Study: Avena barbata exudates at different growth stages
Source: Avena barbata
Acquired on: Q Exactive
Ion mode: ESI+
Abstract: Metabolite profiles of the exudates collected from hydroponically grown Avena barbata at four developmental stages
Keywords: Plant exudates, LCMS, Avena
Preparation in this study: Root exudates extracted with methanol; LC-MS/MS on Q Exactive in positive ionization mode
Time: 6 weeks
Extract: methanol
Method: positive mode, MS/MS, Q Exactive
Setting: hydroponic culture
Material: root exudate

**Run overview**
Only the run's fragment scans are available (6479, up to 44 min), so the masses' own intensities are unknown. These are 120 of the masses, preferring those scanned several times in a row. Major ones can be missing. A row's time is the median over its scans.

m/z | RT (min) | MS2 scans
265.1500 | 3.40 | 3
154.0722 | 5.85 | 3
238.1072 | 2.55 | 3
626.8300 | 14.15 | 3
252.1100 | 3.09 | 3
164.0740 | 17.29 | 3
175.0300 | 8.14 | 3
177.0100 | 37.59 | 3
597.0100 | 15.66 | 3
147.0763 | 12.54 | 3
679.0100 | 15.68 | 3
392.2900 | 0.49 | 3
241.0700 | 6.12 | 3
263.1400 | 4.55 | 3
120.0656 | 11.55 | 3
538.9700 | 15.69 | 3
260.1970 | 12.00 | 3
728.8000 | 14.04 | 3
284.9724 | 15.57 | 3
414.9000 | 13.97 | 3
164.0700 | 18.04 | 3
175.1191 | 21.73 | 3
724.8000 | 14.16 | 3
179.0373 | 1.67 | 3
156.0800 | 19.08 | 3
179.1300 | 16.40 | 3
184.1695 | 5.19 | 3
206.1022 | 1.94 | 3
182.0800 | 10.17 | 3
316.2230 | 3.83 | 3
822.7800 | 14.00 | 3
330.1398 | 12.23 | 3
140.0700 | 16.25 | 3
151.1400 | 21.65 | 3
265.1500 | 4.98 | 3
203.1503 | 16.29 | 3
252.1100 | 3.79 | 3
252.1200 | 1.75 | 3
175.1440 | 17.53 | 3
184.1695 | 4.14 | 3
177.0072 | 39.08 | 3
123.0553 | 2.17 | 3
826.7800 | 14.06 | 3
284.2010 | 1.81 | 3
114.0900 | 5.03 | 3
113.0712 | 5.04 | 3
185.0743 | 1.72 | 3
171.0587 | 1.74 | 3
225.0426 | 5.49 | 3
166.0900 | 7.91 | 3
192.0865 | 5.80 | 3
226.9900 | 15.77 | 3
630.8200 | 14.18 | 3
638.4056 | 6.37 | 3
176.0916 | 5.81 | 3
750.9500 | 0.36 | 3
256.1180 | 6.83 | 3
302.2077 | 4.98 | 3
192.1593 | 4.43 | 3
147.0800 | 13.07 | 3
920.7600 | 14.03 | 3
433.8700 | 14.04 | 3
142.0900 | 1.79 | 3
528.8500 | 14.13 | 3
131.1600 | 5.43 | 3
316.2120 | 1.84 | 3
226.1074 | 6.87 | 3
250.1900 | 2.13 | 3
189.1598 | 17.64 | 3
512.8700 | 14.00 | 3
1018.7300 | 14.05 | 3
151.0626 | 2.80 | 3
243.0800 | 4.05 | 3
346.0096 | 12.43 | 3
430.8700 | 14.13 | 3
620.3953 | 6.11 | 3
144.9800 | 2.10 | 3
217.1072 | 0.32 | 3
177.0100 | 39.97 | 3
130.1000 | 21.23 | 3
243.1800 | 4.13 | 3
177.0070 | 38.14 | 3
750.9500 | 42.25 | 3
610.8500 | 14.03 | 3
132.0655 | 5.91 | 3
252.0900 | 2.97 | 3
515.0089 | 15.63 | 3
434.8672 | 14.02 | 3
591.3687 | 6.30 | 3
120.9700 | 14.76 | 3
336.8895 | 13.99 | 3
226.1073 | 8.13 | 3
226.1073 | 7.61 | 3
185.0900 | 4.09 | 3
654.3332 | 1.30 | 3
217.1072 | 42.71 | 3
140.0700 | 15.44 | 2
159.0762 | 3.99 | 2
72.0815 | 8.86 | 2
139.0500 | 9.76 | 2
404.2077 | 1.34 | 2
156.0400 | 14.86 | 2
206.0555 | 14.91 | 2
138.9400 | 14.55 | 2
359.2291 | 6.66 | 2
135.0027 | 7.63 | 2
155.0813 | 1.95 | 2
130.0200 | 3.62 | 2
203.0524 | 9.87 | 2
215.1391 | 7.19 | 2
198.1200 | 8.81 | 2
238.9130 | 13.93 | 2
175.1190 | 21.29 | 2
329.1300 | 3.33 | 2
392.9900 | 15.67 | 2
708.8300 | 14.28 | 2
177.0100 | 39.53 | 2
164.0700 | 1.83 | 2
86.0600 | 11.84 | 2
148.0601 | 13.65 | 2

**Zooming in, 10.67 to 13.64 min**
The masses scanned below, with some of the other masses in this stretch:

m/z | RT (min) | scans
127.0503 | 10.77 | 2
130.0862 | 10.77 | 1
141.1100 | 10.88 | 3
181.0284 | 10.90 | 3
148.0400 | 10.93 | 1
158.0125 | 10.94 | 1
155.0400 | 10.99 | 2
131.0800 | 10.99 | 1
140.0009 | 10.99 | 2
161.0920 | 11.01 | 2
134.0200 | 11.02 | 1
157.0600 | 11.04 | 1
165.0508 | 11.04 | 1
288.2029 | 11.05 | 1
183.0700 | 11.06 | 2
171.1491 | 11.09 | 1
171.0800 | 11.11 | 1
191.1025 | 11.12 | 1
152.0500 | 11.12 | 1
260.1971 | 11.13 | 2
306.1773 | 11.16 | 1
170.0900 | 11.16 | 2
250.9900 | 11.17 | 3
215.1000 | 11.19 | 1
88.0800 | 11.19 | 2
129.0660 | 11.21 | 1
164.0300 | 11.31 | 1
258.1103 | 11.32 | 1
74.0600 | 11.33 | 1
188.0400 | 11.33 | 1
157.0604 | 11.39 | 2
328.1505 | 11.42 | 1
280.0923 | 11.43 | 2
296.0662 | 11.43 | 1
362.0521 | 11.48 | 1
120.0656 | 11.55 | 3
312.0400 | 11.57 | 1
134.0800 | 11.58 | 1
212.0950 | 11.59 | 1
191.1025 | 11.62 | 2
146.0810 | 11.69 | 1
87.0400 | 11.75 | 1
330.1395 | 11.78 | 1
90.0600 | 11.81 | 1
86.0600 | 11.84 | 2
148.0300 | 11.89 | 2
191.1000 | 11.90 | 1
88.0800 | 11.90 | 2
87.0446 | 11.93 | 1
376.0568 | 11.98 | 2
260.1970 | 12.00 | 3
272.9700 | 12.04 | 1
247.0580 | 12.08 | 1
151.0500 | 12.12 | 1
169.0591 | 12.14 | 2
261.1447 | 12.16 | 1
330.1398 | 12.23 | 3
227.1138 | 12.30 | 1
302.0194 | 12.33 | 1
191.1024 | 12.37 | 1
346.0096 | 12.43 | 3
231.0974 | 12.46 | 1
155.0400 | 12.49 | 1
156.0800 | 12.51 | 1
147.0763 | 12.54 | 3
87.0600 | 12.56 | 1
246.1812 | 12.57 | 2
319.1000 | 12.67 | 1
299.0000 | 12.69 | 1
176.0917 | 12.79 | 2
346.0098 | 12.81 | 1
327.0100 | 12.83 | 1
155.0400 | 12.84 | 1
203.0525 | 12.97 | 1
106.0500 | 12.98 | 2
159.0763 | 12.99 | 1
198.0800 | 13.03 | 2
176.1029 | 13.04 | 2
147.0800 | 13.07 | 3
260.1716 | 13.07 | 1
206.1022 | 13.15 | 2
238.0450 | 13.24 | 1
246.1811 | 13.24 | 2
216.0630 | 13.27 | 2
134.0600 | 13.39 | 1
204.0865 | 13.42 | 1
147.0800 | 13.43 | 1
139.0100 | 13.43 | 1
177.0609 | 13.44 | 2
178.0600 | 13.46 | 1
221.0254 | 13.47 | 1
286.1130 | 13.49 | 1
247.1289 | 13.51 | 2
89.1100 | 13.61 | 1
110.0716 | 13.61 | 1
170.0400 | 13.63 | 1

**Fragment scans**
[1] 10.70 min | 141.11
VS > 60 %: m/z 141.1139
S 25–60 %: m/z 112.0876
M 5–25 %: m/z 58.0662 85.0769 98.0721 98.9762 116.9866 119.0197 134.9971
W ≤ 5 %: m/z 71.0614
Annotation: No confident formula. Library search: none.

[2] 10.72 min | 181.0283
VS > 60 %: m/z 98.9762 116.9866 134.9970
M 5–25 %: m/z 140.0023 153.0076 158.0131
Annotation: Likely calcium adduct ion: CaC6H9N2O2+. Estimated probability 0.89.

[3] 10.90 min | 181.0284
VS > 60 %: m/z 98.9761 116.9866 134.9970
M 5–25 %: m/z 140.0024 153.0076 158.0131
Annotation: Likely calcium adduct ion: CaC6H9N2O2+. Estimated probability 0.89.

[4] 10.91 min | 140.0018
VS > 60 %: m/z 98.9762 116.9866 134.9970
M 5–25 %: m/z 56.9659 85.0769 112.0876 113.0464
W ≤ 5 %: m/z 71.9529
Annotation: Reads as inorganic or metal-containing ion. Estimated probability 0.80.

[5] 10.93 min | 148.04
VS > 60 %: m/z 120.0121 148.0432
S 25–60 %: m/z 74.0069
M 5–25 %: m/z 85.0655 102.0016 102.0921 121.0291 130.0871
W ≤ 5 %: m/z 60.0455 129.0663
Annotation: By mass alone: 85.0655 C5H9O+. No confident formula. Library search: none.

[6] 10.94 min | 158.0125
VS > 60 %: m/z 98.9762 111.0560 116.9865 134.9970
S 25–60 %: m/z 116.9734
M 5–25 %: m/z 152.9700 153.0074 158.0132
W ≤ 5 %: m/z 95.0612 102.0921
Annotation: Reads as inorganic or metal-containing ion. Estimated probability 0.80.

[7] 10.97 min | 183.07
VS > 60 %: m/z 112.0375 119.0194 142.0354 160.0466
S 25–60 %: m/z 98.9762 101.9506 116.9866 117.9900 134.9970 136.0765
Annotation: No confident formula. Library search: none.

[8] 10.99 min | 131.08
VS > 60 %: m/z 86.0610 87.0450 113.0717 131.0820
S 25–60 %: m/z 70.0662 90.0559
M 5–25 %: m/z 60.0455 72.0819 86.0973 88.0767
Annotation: No confident formula. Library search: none.

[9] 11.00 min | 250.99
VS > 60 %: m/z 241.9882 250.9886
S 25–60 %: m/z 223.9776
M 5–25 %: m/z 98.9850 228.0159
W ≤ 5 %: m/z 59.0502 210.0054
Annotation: Reads as inorganic or metal-containing ion. Estimated probability 0.80.

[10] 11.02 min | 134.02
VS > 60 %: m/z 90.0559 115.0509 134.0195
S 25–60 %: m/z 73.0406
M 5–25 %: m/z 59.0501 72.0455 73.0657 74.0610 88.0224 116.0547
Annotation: No confident formula. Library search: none.

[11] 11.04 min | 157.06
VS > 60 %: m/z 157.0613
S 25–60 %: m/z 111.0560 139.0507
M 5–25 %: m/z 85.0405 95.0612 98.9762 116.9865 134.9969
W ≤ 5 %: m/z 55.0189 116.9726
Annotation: By mass alone: 139.0507 C6H7N2O2+, 111.0560 C5H7N2O+, 95.0612 C5H7N2+, 85.0405 C3H5N2O+. No confident formula. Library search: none.

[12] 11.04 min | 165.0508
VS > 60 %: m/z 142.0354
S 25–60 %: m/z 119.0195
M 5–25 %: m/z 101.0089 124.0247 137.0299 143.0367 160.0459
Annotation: Likely magnesium adduct ion: MgC6H9N2O2+. Estimated probability 0.94.

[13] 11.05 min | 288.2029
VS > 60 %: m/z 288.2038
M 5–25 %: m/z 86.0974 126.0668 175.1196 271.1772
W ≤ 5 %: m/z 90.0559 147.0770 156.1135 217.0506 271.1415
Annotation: By mass alone: 156.1135 C7H14N3O+, 147.0770 C5H11N2O3+, 126.0668 C5H8N3O+, 86.0974 C5H12N+. Commonly read as 86.0974 (leucine or isoleucine immonium), though other structures fit. No confident formula. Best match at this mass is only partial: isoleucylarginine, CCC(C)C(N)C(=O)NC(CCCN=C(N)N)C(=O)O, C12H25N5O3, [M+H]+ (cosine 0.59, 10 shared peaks).

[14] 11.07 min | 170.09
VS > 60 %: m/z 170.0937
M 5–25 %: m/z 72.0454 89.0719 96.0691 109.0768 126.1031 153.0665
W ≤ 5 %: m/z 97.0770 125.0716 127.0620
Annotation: By mass alone: 109.0768 C6H9N2+, 97.0770 C5H9N2+, 89.0719 C3H9N2O+, 72.0454 C3H6NO+. No confident formula. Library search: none.

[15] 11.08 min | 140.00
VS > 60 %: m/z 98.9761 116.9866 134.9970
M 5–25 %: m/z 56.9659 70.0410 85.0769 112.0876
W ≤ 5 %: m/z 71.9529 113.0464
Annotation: Reads as inorganic or metal-containing ion. Estimated probability 0.80.

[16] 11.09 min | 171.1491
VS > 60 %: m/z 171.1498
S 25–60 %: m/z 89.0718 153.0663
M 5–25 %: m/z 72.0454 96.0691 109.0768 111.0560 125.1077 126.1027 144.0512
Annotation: By mass alone: 126.1027 C6H12N3+, 125.1077 C7H13N2+, 89.0718 C3H9N2O+, 72.0454 C3H6NO+. No confident formula. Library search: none.

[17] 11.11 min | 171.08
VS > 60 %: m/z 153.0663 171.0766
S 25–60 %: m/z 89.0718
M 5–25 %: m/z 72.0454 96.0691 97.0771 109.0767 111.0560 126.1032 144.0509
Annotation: No confident formula. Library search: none.

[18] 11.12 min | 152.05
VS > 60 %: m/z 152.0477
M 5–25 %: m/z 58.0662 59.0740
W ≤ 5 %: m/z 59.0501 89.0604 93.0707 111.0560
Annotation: By mass alone: 89.0604 C4H9O2+, 59.0501 C3H7O+. No confident formula. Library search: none.

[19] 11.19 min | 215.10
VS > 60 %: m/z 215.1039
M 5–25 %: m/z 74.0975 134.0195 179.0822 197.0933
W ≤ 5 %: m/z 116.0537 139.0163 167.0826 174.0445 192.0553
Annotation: By mass alone: 74.0975 C4H12N+. No confident formula. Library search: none.

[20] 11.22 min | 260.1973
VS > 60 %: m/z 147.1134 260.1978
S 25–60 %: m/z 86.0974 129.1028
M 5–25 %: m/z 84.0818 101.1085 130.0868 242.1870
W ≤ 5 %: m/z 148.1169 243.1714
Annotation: [M+H]+, C12H25N3O3, C(CN)CCC(NC(=O)C(N)C(C)CC)C(=O)O, isoleucyl-lysine [level 2] A positional isomer or stereoisomer could give the same spectrum.
Peak assignments: 260.1978 = precursor; 243.1714 = C12H23N2O3+; 242.1870 = C12H24N3O2+; 147.1134 = C6H15N2O2+; 130.0868 = C6H12NO2+; 129.1028 = C6H13N2O+; 101.1085 = C5H13N2+; 86.0974 = C5H12N+; 84.0818 = C5H10N+

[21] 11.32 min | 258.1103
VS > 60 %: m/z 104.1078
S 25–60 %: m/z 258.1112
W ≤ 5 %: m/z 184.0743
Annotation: [M+H]+, C8H20NO6P, C[N+](C)(C)CCOP(=O)([O-])OCC(O)CO, Glycero-3-phosphocholine [level 2].
Peak assignments: 258.1112 = precursor; 184.0743 = C5H15NO4P+; 104.1078 = C5H14NO+

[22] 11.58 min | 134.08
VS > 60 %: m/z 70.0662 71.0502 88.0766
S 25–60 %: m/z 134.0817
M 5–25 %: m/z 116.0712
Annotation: By mass alone: 116.0712 C5H10NO2+. No confident formula. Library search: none.

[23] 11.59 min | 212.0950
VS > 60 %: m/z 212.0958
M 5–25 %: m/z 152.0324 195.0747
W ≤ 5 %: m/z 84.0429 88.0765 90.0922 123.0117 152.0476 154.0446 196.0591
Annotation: By mass alone: 90.0922 C4H12NO+, 88.0765 C4H10NO+. No confident formula. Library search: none.

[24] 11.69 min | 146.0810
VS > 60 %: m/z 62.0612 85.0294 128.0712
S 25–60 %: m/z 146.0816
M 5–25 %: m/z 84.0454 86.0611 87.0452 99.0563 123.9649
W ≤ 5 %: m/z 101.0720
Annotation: By mass alone: 128.0712 C6H10NO2+, 99.0563 C4H7N2O+, 87.0452 C4H7O2+, 86.0611 C4H8NO+, 85.0294 C4H5O2+, 84.0454 C4H6NO+. Commonly read as 84.0454 (glutamate or glutamine fragment), though other structures fit. No confident formula. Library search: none.

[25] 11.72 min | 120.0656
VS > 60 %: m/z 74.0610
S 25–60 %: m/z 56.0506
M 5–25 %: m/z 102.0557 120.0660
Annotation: [M+H]+ of Homoserine (C4H9NO3); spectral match. NC(CCO)C(=O)O Alternative with the same formula: threonine (CC(O)C(N)C(=O)O).
Peak assignments: 120.0660 = precursor; 102.0557 = C4H8NO2+; 74.0610 = C3H8NO+; 56.0506 = C3H6N+

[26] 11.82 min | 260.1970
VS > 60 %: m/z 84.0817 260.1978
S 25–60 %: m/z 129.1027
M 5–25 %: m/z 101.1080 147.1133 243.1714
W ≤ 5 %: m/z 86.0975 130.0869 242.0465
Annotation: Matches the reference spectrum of H-Lys-Leu-OH. Formula C12H25N3O3, ion [M+H]+, structure CC(C)CC(NC(=O)C(N)CCCCN)C(=O)O. The isomer Lysyl-Isoleucine (CCC(C)C(NC(=O)C(N)CCCCN)C(=O)O) fits about as well.
Peak assignments: 260.1978 = precursor; 243.1714 = C12H23N2O3+; 147.1133 = C6H15N2O2+; 130.0869 = C6H12NO2+; 129.1027 = C6H13N2O+; 101.1080 = C5H13N2+; 86.0975 = C5H12N+; 84.0817 = C5H10N+

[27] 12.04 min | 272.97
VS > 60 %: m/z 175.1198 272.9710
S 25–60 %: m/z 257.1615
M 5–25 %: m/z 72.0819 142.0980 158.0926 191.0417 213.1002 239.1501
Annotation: No confident formula. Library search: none.

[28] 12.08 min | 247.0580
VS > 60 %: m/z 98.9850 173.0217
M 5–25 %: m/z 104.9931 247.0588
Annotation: No confident formula. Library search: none.

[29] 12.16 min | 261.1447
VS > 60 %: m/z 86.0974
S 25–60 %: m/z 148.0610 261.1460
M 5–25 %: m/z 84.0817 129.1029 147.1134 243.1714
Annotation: [M+H]+ of C11H20N2O5. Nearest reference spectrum Leu-Glu, CC(C)CC(N)C(=O)NC(CCC(=O)O)C(=O)O; the fit is partial, so an isomer is as likely.
Peak assignments: 261.1460 = precursor; 148.0610 = C5H10NO4+; 147.1134 = C6H15N2O2+; 129.1029 = C6H13N2O+; 86.0974 = C5H12N+; 84.0817 = C5H10N+

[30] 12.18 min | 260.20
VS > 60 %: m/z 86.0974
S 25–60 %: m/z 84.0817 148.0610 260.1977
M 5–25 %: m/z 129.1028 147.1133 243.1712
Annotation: By mass alone: 86.0974 C5H12N+, 84.0817 C5H10N+. Commonly read as 86.0974 (leucine or isoleucine immonium), 84.0817 (lysine or pipecolate immonium), though other structures fit. No confident formula. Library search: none.

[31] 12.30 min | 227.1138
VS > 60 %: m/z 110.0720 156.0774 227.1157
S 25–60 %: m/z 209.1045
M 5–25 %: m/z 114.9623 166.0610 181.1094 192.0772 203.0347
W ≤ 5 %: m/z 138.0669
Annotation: Formula C9H14N4O3, ion [M+H]+. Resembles Carnosine (NCCC(=O)NC(Cc1c[nH]cn1)C(=O)O) but not peak for peak; possibly an isomer.
Peak assignments: 227.1157 = precursor; 209.1045 = C9H13N4O2+; 192.0772 = C9H10N3O2+; 181.1094 = C8H13N4O+; 156.0774 = C6H10N3O2+; 138.0669 = C6H8N3O+; 110.0720 = C5H8N3+

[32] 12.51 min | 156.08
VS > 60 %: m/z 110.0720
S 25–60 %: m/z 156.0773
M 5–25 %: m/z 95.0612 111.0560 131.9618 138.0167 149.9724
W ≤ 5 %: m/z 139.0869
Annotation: No confident formula. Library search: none.

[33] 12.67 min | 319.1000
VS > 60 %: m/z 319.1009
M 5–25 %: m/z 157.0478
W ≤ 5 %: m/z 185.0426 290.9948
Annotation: No confident formula. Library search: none.

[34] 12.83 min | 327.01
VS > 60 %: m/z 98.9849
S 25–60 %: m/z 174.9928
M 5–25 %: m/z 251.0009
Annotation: No confident formula. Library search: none.

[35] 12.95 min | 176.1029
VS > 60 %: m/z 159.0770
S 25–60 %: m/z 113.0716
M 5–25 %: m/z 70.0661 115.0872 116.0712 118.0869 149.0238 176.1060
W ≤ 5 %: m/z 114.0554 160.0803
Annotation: Level 2: Citrulline | C6H13N3O3 | [M+H]+ | NC(=O)NCCCC(N)C(=O)O.
Peak assignments: 159.0770 = C6H11N2O3+; 118.0869 = C5H12NO2+; 116.0712 = C5H10NO2+; 115.0872 = C5H11N2O+; 114.0554 = C5H8NO2+; 113.0716 = C5H9N2O+; 70.0661 = C4H8N+

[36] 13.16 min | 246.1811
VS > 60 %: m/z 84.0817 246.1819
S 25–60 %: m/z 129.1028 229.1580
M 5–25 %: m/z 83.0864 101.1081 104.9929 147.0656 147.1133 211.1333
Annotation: By mass alone: 147.1133 C6H15N2O2+, 129.1028 C6H13N2O+, 101.1081 C5H13N2+, 84.0817 C5H10N+, 83.0864 C6H11+. Commonly read as 84.0817 (lysine or pipecolate immonium), though other structures fit. No confident formula. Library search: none.

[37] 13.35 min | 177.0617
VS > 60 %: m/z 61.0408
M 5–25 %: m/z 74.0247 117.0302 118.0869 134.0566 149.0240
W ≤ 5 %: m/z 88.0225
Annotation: [M+H]+, C4H8N4O4, N=C(O)NC(NC(=N)O)C(=O)O, Allantoic acid [level 2].
Peak assignments: 134.0566 = C3H8N3O3+; 117.0302 = C3H5N2O3+; 74.0247 = C2H4NO2+

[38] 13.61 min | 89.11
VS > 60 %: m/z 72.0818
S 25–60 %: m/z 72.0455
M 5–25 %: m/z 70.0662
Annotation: By mass alone: 72.0818 C4H10N+. No confident formula. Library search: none.

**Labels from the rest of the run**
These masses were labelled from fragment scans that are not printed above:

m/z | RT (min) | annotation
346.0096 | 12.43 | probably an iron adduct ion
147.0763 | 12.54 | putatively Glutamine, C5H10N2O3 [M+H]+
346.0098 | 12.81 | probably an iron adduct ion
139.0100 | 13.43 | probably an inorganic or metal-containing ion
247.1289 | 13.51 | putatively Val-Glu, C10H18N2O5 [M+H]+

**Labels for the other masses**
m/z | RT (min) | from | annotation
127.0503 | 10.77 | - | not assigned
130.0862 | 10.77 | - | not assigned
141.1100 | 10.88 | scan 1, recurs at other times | not assigned (perhaps background, or a peak's tail)
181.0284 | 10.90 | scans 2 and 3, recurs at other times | probably a calcium adduct ion (perhaps background, or a peak's tail)
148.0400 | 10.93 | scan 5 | not assigned
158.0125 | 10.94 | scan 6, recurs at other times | probably an inorganic or metal-containing ion (perhaps background, or a peak's tail)
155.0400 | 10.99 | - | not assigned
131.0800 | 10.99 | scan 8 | not assigned
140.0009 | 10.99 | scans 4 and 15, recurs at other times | probably an inorganic or metal-containing ion (perhaps background, or a peak's tail)
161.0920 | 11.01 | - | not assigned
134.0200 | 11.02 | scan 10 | not assigned
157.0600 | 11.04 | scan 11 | not assigned
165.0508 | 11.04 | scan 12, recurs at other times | probably a magnesium adduct ion (perhaps background, or a peak's tail)
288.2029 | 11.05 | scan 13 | not assigned
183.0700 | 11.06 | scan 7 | not assigned
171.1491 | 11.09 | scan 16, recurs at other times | not assigned (perhaps background, or a peak's tail)
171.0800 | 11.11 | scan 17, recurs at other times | not assigned (perhaps background, or a peak's tail)
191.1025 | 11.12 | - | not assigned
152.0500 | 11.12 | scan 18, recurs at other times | not assigned (perhaps background, or a peak's tail)
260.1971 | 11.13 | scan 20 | putatively isoleucyl-lysine or an isomer, C12H25N3O3 [M+H]+
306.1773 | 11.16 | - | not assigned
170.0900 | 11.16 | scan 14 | not assigned
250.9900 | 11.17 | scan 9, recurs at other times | probably an inorganic or metal-containing ion (perhaps background, or a peak's tail)
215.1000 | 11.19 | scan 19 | not assigned
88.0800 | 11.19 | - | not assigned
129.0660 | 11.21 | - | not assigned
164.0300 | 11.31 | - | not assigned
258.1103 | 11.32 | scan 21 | putatively Glycero-3-phosphocholine, C8H20NO6P [M+H]+
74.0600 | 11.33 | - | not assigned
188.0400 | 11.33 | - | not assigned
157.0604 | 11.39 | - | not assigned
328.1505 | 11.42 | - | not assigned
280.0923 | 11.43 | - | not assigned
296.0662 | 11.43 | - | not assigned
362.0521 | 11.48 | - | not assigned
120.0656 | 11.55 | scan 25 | putatively Homoserine or an isomer, C4H9NO3 [M+H]+
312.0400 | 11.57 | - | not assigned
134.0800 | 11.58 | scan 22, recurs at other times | not assigned (perhaps background, or a peak's tail)
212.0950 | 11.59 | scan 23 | not assigned
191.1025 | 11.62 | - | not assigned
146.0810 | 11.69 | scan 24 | not assigned
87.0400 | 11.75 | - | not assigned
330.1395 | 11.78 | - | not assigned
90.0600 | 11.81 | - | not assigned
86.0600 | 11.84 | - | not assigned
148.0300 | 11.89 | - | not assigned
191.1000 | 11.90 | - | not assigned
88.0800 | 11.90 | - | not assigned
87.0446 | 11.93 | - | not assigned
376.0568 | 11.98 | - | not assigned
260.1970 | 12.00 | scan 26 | putatively H-Lys-Leu-OH or an isomer, C12H25N3O3 [M+H]+
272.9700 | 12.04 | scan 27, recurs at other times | not assigned (perhaps background, or a peak's tail)
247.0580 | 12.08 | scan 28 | not assigned
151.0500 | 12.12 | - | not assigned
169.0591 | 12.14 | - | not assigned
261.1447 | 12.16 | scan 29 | tentatively Leu-Glu or an isomer, C11H20N2O5 [M+H]+
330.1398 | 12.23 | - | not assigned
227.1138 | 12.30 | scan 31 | tentatively Carnosine or an isomer, C9H14N4O3 [M+H]+
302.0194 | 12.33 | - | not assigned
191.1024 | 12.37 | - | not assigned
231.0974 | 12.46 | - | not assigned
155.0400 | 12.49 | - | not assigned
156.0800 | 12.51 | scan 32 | not assigned
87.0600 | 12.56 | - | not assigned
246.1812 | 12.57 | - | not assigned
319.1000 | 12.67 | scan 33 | not assigned
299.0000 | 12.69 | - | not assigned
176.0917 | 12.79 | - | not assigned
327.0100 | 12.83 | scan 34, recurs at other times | not assigned (perhaps background, or a peak's tail)
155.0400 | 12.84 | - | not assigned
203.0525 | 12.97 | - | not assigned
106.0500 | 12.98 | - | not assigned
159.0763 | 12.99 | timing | probably [M+H-NH3]+ of the molecule that gives 176.1029 (putatively Citrulline)
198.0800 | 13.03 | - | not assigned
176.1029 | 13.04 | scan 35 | putatively Citrulline, C6H13N3O3 [M+H]+
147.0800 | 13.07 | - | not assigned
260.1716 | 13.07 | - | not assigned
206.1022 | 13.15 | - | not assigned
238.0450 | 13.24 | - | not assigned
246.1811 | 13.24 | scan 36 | not assigned
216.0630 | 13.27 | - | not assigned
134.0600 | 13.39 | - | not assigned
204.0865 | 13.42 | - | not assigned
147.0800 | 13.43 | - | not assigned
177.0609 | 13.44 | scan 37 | putatively Allantoic acid, C4H8N4O4 [M+H]+
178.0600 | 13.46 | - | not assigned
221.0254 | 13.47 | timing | probably [M+2Na-H]+ of the molecule that gives 177.0609 (putatively Allantoic acid)
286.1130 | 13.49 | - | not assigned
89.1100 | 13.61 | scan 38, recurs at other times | not assigned (perhaps background, or a peak's tail)
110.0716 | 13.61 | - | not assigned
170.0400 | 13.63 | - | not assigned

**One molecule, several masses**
- At 13.04 min, 2 masses probably come from one molecule, putatively Citrulline (C6H13N3O3): 176.1029 [M+H]+ and 159.0763 [M+H-NH3]+.
- At 13.44 min, 2 masses probably come from one molecule, putatively Allantoic acid (C4H8N4O4): 177.0609 [M+H]+ and 221.0254 [M+2Na-H]+.